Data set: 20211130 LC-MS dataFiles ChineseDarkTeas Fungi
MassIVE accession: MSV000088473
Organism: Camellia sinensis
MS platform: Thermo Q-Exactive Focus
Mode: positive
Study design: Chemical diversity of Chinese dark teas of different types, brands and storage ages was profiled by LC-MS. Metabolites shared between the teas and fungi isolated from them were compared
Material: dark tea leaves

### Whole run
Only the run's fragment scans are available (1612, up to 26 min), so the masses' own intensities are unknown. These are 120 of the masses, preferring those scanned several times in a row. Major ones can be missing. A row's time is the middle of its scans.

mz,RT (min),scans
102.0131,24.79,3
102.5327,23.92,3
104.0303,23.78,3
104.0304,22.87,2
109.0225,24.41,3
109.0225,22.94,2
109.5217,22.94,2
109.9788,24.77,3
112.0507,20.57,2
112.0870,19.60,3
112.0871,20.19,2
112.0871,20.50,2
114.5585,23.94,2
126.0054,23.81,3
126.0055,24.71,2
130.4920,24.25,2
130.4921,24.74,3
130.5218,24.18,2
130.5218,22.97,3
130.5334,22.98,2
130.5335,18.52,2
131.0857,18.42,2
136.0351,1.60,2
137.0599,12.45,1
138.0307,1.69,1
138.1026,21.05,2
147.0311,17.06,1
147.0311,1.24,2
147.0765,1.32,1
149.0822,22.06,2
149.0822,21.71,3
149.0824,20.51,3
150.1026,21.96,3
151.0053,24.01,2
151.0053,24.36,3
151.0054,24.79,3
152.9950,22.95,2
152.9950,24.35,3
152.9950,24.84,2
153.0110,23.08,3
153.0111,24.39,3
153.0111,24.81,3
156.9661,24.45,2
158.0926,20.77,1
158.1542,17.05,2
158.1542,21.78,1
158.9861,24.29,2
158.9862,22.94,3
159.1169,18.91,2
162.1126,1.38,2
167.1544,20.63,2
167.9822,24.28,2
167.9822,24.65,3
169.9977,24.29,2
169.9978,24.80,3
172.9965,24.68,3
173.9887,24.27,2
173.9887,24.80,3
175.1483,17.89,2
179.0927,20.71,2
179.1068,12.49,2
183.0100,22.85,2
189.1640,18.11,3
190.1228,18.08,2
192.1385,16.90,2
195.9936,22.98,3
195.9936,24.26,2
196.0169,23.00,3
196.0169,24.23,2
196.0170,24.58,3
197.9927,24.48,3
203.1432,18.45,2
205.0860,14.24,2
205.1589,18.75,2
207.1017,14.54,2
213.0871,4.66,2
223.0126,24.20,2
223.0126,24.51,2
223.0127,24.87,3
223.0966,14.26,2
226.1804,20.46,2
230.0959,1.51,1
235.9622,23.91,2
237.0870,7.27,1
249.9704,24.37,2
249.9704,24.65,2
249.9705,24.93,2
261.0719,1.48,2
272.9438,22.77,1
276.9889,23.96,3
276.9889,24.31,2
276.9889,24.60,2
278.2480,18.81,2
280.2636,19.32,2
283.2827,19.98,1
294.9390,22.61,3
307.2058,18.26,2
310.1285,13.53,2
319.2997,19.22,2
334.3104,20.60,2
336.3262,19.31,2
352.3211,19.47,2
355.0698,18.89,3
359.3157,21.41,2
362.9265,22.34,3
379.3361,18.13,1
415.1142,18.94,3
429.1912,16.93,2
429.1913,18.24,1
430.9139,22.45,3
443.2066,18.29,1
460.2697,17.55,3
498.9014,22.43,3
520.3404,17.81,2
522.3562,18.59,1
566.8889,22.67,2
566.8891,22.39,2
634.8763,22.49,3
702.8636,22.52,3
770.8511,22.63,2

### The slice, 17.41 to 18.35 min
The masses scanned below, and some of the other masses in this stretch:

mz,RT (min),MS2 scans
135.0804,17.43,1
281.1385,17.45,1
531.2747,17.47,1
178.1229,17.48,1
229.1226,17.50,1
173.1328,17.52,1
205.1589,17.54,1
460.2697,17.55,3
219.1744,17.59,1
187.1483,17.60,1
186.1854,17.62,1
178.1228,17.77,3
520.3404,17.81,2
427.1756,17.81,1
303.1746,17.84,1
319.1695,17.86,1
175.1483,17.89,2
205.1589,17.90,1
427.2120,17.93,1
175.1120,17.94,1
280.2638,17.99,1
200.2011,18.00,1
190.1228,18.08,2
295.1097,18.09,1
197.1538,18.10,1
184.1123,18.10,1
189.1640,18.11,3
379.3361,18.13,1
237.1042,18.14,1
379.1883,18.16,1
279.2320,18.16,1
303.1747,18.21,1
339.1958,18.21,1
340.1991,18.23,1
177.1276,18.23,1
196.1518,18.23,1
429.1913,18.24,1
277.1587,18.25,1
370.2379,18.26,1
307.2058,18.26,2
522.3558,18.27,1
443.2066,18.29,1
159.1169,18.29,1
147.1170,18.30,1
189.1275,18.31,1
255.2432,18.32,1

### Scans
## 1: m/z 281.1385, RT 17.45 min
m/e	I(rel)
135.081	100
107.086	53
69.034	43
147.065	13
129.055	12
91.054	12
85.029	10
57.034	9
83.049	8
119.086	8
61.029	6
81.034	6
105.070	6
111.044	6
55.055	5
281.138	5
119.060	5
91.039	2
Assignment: The ion is C15H21O5+.
Possible structures for C15H22O6 [M+H-H2O]+ (probability):
Cc1ccc(C2OC(CO)C(O)C(C(O)CO)O2)cc1C: 27%
Cc1ccc(C2OCC(O)C(C(O)C(O)CO)O2)cc1C: 9%
Cc1ccc(C2OCC(O)C(C(O)C(O)CO)O2)c(C)c1: 7%
other: 57%
Peaks:
m/z 55.055 C4H7+
m/z 57.034 C3H5O+
m/z 61.029 C2H5O2+
m/z 69.034 C4H5O+
m/z 81.034 C5H5O+
m/z 83.049 C5H7O+ (loss of C10H14O4)
m/z 85.029 C4H5O2+ (loss of C11H16O3)
m/z 91.054 C7H7+ (loss of C8H14O5)
m/z 105.070 C8H9+ (loss of C7H12O5)
m/z 107.086 C8H11+ (loss of C7H10O5)
m/z 111.044 C6H7O2+ (loss of C9H14O3)
m/z 119.086 C9H11+ (loss of C6H10O5)
m/z 129.055 C6H9O3+ (loss of C9H12O2)
m/z 135.081 C9H11O+ (loss of C6H10O4)
m/z 147.065 C6H11O4+ (loss of C9H10O)
m/z 281.138 C15H21O5+ precursor

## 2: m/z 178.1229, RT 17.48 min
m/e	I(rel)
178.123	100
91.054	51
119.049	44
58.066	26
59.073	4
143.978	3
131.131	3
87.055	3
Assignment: The ion is C11H16NO+.
Possible structures for C11H16NO [M]+ (probability):
(3-formylphenyl)methyl-trimethylazanium, C[N+](C)(C)Cc1cccc(C=O)c1: 34%
(2-formylphenyl)methyl-trimethylazanium, C[N+](C)(C)Cc1ccccc1C=O: 27%
trimethyl(phenacyl)azanium, C[N+](C)(C)CC(=O)c1ccccc1: 16%
(4-formylphenyl)methyl-trimethylazanium, C[N+](C)(C)Cc1ccc(C=O)cc1: 4%
other: 19%
Peaks:
m/z 58.066 C3H8N+ (loss of C8H8O)
m/z 91.054 C7H7+ (loss of C4H9NO)
m/z 119.049 C8H7O+ (loss of C3H9N)
m/z 178.123 C11H16NO+ precursor

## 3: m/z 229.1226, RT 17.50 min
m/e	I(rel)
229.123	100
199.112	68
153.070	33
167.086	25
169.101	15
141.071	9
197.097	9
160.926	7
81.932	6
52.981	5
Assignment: The ion is C15H17O2+.
Peaks:
m/z 141.071 C11H9+ (loss of C4H8O2)
m/z 153.070 C12H9+ (loss of C3H8O2)
m/z 167.086 C13H11+ (loss of C2H6O2)
m/z 169.101 C13H13+ (loss of C2H4O2)
m/z 197.097 C14H13O+ (loss of CH4O)
m/z 199.112 C14H15O+ (loss of CH2O)
m/z 229.123 C15H17O2+ precursor

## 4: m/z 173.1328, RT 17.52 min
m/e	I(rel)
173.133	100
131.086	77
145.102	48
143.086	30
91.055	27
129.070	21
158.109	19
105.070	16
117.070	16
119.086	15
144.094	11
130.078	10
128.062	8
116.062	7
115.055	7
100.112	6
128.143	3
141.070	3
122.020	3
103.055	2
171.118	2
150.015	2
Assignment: The ion is C13H17+.
Peaks:
m/z 91.055 C7H7+ (loss of C6H10)
m/z 105.070 C8H9+ (loss of C5H8)
m/z 115.055 C9H7+ (loss of C4H10)
m/z 117.070 C9H9+ (loss of C4H8)
m/z 119.086 C9H11+ (loss of C4H6)
m/z 129.070 C10H9+ (loss of C3H8)
m/z 130.078 C10H10+•
m/z 131.086 C10H11+ (loss of C3H6)
m/z 143.086 C11H11+ (loss of C2H6)
m/z 144.094 C11H12+•
m/z 145.102 C11H13+ (loss of C2H4)
m/z 158.109 C12H14+•
m/z 173.133 C13H17+ precursor

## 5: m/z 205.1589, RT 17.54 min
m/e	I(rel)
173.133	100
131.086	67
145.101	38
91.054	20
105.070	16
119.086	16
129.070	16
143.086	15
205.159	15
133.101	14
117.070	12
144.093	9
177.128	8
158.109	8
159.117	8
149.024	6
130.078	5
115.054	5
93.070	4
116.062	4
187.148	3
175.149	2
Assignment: The ion is C14H21O+.
Peaks:
m/z 91.054 C7H7+ (loss of C7H14O)
m/z 93.070 C7H9+ (loss of C7H12O)
m/z 105.070 C8H9+ (loss of C6H12O)
m/z 117.070 C9H9+ (loss of C5H12O)
m/z 119.086 C9H11+ (loss of C5H10O)
m/z 131.086 C10H11+ (loss of C4H10O)
m/z 133.101 C10H13+ (loss of C4H8O)
m/z 143.086 C11H11+
m/z 145.101 C11H13+ (loss of C3H8O)
m/z 159.117 C12H15+ (loss of C2H6O)
m/z 173.133 C13H17+ (loss of CH4O)
m/z 177.128 C12H17O+ (loss of C2H4)
m/z 205.159 C14H21O+ precursor

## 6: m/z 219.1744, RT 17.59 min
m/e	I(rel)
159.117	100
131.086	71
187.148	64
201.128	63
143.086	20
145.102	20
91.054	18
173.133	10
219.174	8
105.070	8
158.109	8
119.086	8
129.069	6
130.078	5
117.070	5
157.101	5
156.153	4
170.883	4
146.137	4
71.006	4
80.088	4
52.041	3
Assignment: The ion is C15H23O+.
Peaks:
m/z 91.054 C7H7+ (loss of C8H16O)
m/z 105.070 C8H9+ (loss of C7H14O)
m/z 117.070 C9H9+ (loss of C6H14O)
m/z 119.086 C9H11+ (loss of C6H12O)
m/z 131.086 C10H11+ (loss of C5H12O)
m/z 145.102 C11H13+ (loss of C4H10O)
m/z 157.101 C12H13+
m/z 159.117 C12H15+ (loss of C3H8O)
m/z 173.133 C13H17+ (loss of C2H6O)
m/z 187.148 C14H19+ (loss of CH4O)
m/z 219.174 C15H23O+ precursor

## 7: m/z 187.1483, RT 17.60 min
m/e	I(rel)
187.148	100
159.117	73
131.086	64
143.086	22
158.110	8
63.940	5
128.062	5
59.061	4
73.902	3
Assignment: The ion is C14H19+.
Peaks:
m/z 131.086 C10H11+ (loss of C4H8)
m/z 143.086 C11H11+ (loss of C3H8)
m/z 158.110 C12H14+•
m/z 159.117 C12H15+ (loss of C2H4)
m/z 187.148 C14H19+ precursor

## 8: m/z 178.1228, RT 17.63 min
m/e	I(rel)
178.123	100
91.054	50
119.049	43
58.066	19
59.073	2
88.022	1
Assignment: The ion is C11H16NO+.
Possible structures for C11H16NO [M]+ (probability):
(3-formylphenyl)methyl-trimethylazanium, C[N+](C)(C)Cc1cccc(C=O)c1: 34%
(2-formylphenyl)methyl-trimethylazanium, C[N+](C)(C)Cc1ccccc1C=O: 27%
trimethyl(phenacyl)azanium, C[N+](C)(C)CC(=O)c1ccccc1: 16%
(4-formylphenyl)methyl-trimethylazanium, C[N+](C)(C)Cc1ccc(C=O)cc1: 4%
other: 19%
Peaks:
m/z 58.066 C3H8N+ (loss of C8H8O)
m/z 91.054 C7H7+ (loss of C4H9NO)
m/z 119.049 C8H7O+ (loss of C3H9N)
m/z 178.123 C11H16NO+ precursor

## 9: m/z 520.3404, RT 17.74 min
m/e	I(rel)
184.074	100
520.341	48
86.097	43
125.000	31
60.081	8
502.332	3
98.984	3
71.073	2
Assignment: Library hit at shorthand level: LPC 18:2 | C26H50NO7P | [M+H]+.
Peaks:
m/z 86.097 C5H12N+
m/z 98.984 H4O4P+
m/z 125.000 C2H6O4P+
m/z 184.074 C5H15NO4P+
m/z 520.341 C26H51NO7P+ precursor

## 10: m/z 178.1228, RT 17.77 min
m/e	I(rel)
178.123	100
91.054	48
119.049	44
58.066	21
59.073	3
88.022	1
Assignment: The ion is C11H16NO+.
Possible structures for C11H16NO [M]+ (probability):
(3-formylphenyl)methyl-trimethylazanium, C[N+](C)(C)Cc1cccc(C=O)c1: 34%
(2-formylphenyl)methyl-trimethylazanium, C[N+](C)(C)Cc1ccccc1C=O: 27%
trimethyl(phenacyl)azanium, C[N+](C)(C)CC(=O)c1ccccc1: 16%
(4-formylphenyl)methyl-trimethylazanium, C[N+](C)(C)Cc1ccc(C=O)cc1: 4%
other: 19%
Peaks:
m/z 58.066 C3H8N+ (loss of C8H8O)
m/z 91.054 C7H7+ (loss of C4H9NO)
m/z 119.049 C8H7O+ (loss of C3H9N)
m/z 178.123 C11H16NO+ precursor

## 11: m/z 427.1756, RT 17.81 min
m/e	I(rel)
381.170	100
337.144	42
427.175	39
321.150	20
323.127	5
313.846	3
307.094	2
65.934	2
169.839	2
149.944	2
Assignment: C24H27O7+; most likely C24H26O7 as [M+H]+. No structure assigned.
Peaks:
m/z 321.150 C21H21O3+ (loss of C3H6O4)
m/z 337.144 C21H21O4+ (loss of C3H6O3)
m/z 381.170 C23H25O5+ (loss of CH2O2)
m/z 427.175 C24H27O7+ precursor

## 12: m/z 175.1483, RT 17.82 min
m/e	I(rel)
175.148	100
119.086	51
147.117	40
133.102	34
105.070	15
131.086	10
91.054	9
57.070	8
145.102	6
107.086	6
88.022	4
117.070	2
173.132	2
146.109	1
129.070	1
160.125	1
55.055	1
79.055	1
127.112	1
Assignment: The ion is C13H19+.
Peaks:
m/z 57.070 C4H9+ (loss of C9H10)
m/z 91.054 C7H7+ (loss of C6H12)
m/z 105.070 C8H9+ (loss of C5H10)
m/z 107.086 C8H11+ (loss of C5H8)
m/z 119.086 C9H11+ (loss of C4H8)
m/z 131.086 C10H11+ (loss of C3H8)
m/z 133.102 C10H13+ (loss of C3H6)
m/z 145.102 C11H13+ (loss of C2H6)
m/z 147.117 C11H15+ (loss of C2H4)
m/z 175.148 C13H19+ precursor

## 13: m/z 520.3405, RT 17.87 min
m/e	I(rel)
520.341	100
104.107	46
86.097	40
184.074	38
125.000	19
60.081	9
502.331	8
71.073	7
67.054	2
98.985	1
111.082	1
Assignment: lysophosphatidylcholine; LPC 18:2; C26H50NO7P; [M+H]+.
Peaks:
m/z 60.081 C3H10N+
m/z 67.054 C5H7+
m/z 86.097 C5H12N+
m/z 104.107 C5H14NO+
m/z 125.000 C2H6O4P+
m/z 184.074 C5H15NO4P+
m/z 502.331 C26H49NO6P+ (loss of H2O)
m/z 520.341 C26H51NO7P+ precursor

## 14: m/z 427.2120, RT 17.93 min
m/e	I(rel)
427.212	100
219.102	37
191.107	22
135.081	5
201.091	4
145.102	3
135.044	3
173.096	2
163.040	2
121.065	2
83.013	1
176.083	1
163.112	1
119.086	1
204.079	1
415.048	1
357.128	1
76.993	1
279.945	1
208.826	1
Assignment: The ion is C25H31O6+.
Peaks:
m/z 121.065 C8H9O+
m/z 135.044 C8H7O2+
m/z 135.081 C9H11O+
m/z 145.102 C11H13+
m/z 163.040 C9H7O3+
m/z 173.096 C12H13O+
m/z 191.107 C12H15O2+
m/z 201.091 C13H13O2+
m/z 219.102 C13H15O3+
m/z 427.212 C25H31O6+ precursor

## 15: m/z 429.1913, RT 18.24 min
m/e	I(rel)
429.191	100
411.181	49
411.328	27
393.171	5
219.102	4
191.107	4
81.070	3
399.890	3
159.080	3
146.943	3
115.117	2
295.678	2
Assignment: Best ion formula, uncertain: C24H29O7+.
Peaks:
m/z 81.070 C6H9+
m/z 159.080 C11H11O+
m/z 191.107 C12H15O2+
m/z 219.102 C13H15O3+
m/z 393.171 C24H25O5+ (loss of 2 H2O)
m/z 411.181 C24H27O6+ (loss of H2O)
m/z 429.191 C24H29O7+ precursor

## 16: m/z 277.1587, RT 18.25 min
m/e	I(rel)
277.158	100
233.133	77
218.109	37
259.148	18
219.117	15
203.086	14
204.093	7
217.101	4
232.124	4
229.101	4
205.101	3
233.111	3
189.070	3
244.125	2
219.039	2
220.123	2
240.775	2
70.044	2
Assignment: The ion is C20H21O+.
Peaks:
m/z 203.086 C16H11+ (loss of C4H10O)
m/z 205.101 C16H13+ (loss of C4H8O)
m/z 217.101 C17H13+ (loss of C3H8O)
m/z 218.109 C17H14+•
m/z 219.117 C17H15+ (loss of C3H6O)
m/z 229.101 C18H13+
m/z 233.133 C18H17+ (loss of C2H4O)
m/z 259.148 C20H19+ (loss of H2O)
m/z 277.158 C20H21O+ precursor

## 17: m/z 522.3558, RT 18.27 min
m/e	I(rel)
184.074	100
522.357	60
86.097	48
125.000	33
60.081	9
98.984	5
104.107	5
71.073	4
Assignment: Level 3: LPC 18:1 | C26H52NO7P | [M+H]+.
Peaks:
m/z 60.081 C3H10N+
m/z 86.097 C5H12N+
m/z 98.984 H4O4P+
m/z 104.107 C5H14NO+
m/z 125.000 C2H6O4P+
m/z 184.074 C5H15NO4P+
m/z 522.357 C26H53NO7P+ precursor

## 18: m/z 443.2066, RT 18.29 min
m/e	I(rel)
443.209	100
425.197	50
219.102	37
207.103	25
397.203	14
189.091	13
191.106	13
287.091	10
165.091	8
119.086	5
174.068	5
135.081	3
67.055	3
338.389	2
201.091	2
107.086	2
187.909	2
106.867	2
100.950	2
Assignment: The ion is C25H31O7+.
Peaks:
m/z 67.055 C5H7+
m/z 107.086 C8H11+
m/z 119.086 C9H11+
m/z 135.081 C9H11O+
m/z 165.091 C10H13O2+
m/z 189.091 C12H13O2+
m/z 191.106 C12H15O2+
m/z 201.091 C13H13O2+
m/z 207.103 C12H15O3+
m/z 219.102 C13H15O3+
m/z 287.091 C16H15O5+ (loss of C9H16O2)
m/z 397.203 C24H29O5+ (loss of CH2O2)
m/z 425.197 C25H29O6+ (loss of H2O)
m/z 443.209 C25H31O7+ precursor

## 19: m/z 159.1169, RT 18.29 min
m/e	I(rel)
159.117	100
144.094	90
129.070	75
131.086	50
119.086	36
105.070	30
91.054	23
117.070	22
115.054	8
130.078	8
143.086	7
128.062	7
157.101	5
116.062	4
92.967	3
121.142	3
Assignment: The ion is C12H15+.
Peaks:
m/z 91.054 C7H7+ (loss of C5H8)
m/z 105.070 C8H9+ (loss of C4H6)
m/z 115.054 C9H7+ (loss of C3H8)
m/z 117.070 C9H9+ (loss of C3H6)
m/z 119.086 C9H11+ (loss of C3H4)
m/z 129.070 C10H9+ (loss of C2H6)
m/z 131.086 C10H11+ (loss of C2H4)
m/z 143.086 C11H11+ (loss of CH4)
m/z 144.094 C11H12+•
m/z 159.117 C12H15+ precursor

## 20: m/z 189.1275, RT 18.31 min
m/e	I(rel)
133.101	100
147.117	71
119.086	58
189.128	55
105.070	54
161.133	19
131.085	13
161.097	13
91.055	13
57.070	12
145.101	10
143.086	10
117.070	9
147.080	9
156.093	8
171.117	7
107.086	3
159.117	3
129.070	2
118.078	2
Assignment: The ion is C13H17O+.
Peaks:
m/z 57.070 C4H9+ (loss of C9H8O)
m/z 91.055 C7H7+ (loss of C6H10O)
m/z 105.070 C8H9+ (loss of C5H8O)
m/z 117.070 C9H9+ (loss of C4H8O)
m/z 119.086 C9H11+ (loss of C4H6O)
m/z 131.085 C10H11+ (loss of C3H6O)
m/z 133.101 C10H13+ (loss of C3H4O)
m/z 143.086 C11H11+ (loss of C2H6O)
m/z 145.101 C11H13+ (loss of C2H4O)
m/z 147.080 C10H11O+ (loss of C3H6)
m/z 147.117 C11H15+ (loss of C2H2O)
m/z 161.097 C11H13O+ (loss of C2H4)
m/z 161.133 C12H17+ (loss of CO)
m/z 171.117 C13H15+ (loss of H2O)
m/z 189.128 C13H17O+ precursor

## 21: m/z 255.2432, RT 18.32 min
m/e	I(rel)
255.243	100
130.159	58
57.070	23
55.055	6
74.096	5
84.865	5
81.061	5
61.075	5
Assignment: C15H31N2O+; most likely C15H30N2O as [M+H]+. No structure assigned.
Possible structures for C15H30N2O [M+H]+ (probability):
1,1-dibutyl-3-cyclohexylurea, CCCCN(CCCC)C(=O)NC1CCCCC1: 7%
3-cyclohexyl-1,1-bis(2-methylpropyl)urea, CC(C)CN(CC(C)C)C(=O)NC1CCCCC1: 5%
other: 88%
Peaks:
m/z 55.055 C4H7+
m/z 57.070 C4H9+ (loss of C11H22N2O)
m/z 61.075 C2H9N2+ (loss of C13H22O)
m/z 74.096 C4H12N+ (loss of C11H19NO)
m/z 130.159 C8H20N+ (loss of C7H11NO)
m/z 255.243 C15H31N2O+ precursor

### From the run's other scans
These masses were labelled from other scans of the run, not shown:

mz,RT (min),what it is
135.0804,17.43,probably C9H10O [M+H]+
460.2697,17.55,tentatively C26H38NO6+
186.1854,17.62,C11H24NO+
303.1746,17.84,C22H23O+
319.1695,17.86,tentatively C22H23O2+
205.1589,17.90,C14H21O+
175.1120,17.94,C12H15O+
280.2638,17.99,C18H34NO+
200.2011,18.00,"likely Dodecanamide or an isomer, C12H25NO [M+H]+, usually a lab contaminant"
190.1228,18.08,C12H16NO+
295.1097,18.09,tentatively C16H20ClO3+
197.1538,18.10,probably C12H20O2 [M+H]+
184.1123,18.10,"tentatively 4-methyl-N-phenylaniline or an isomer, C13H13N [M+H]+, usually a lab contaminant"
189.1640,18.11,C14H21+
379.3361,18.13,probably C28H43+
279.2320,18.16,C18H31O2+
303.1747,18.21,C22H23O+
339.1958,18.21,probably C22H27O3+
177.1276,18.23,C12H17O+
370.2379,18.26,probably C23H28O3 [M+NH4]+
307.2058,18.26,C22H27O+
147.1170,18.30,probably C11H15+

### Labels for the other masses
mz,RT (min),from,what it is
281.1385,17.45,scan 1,C15H21O5+
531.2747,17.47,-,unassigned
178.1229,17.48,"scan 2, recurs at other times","C11H16NO+ (perhaps background, or a peak's tail)"
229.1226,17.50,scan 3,C15H17O2+
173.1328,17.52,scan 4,C13H17+
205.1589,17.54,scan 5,C14H21O+
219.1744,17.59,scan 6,C15H23O+
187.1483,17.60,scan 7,C14H19+
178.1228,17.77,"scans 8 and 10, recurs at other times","C11H16NO+ (perhaps background, or a peak's tail)"
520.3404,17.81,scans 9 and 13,"putatively LPC 18:2, C26H50NO7P [M+H]+"
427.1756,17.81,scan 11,probably C24H26O7 [M+H]+
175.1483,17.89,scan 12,C13H19+
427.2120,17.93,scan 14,C25H31O6+
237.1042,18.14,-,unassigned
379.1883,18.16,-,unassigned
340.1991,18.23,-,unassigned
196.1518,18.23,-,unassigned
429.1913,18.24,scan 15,tentatively C24H29O7+
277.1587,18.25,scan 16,C20H21O+
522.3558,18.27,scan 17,"LPC 18:1, C26H52NO7P [M+H]+"
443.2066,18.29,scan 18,C25H31O7+
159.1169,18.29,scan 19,C12H15+
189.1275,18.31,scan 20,C13H17O+
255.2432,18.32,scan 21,probably C15H30N2O [M+H]+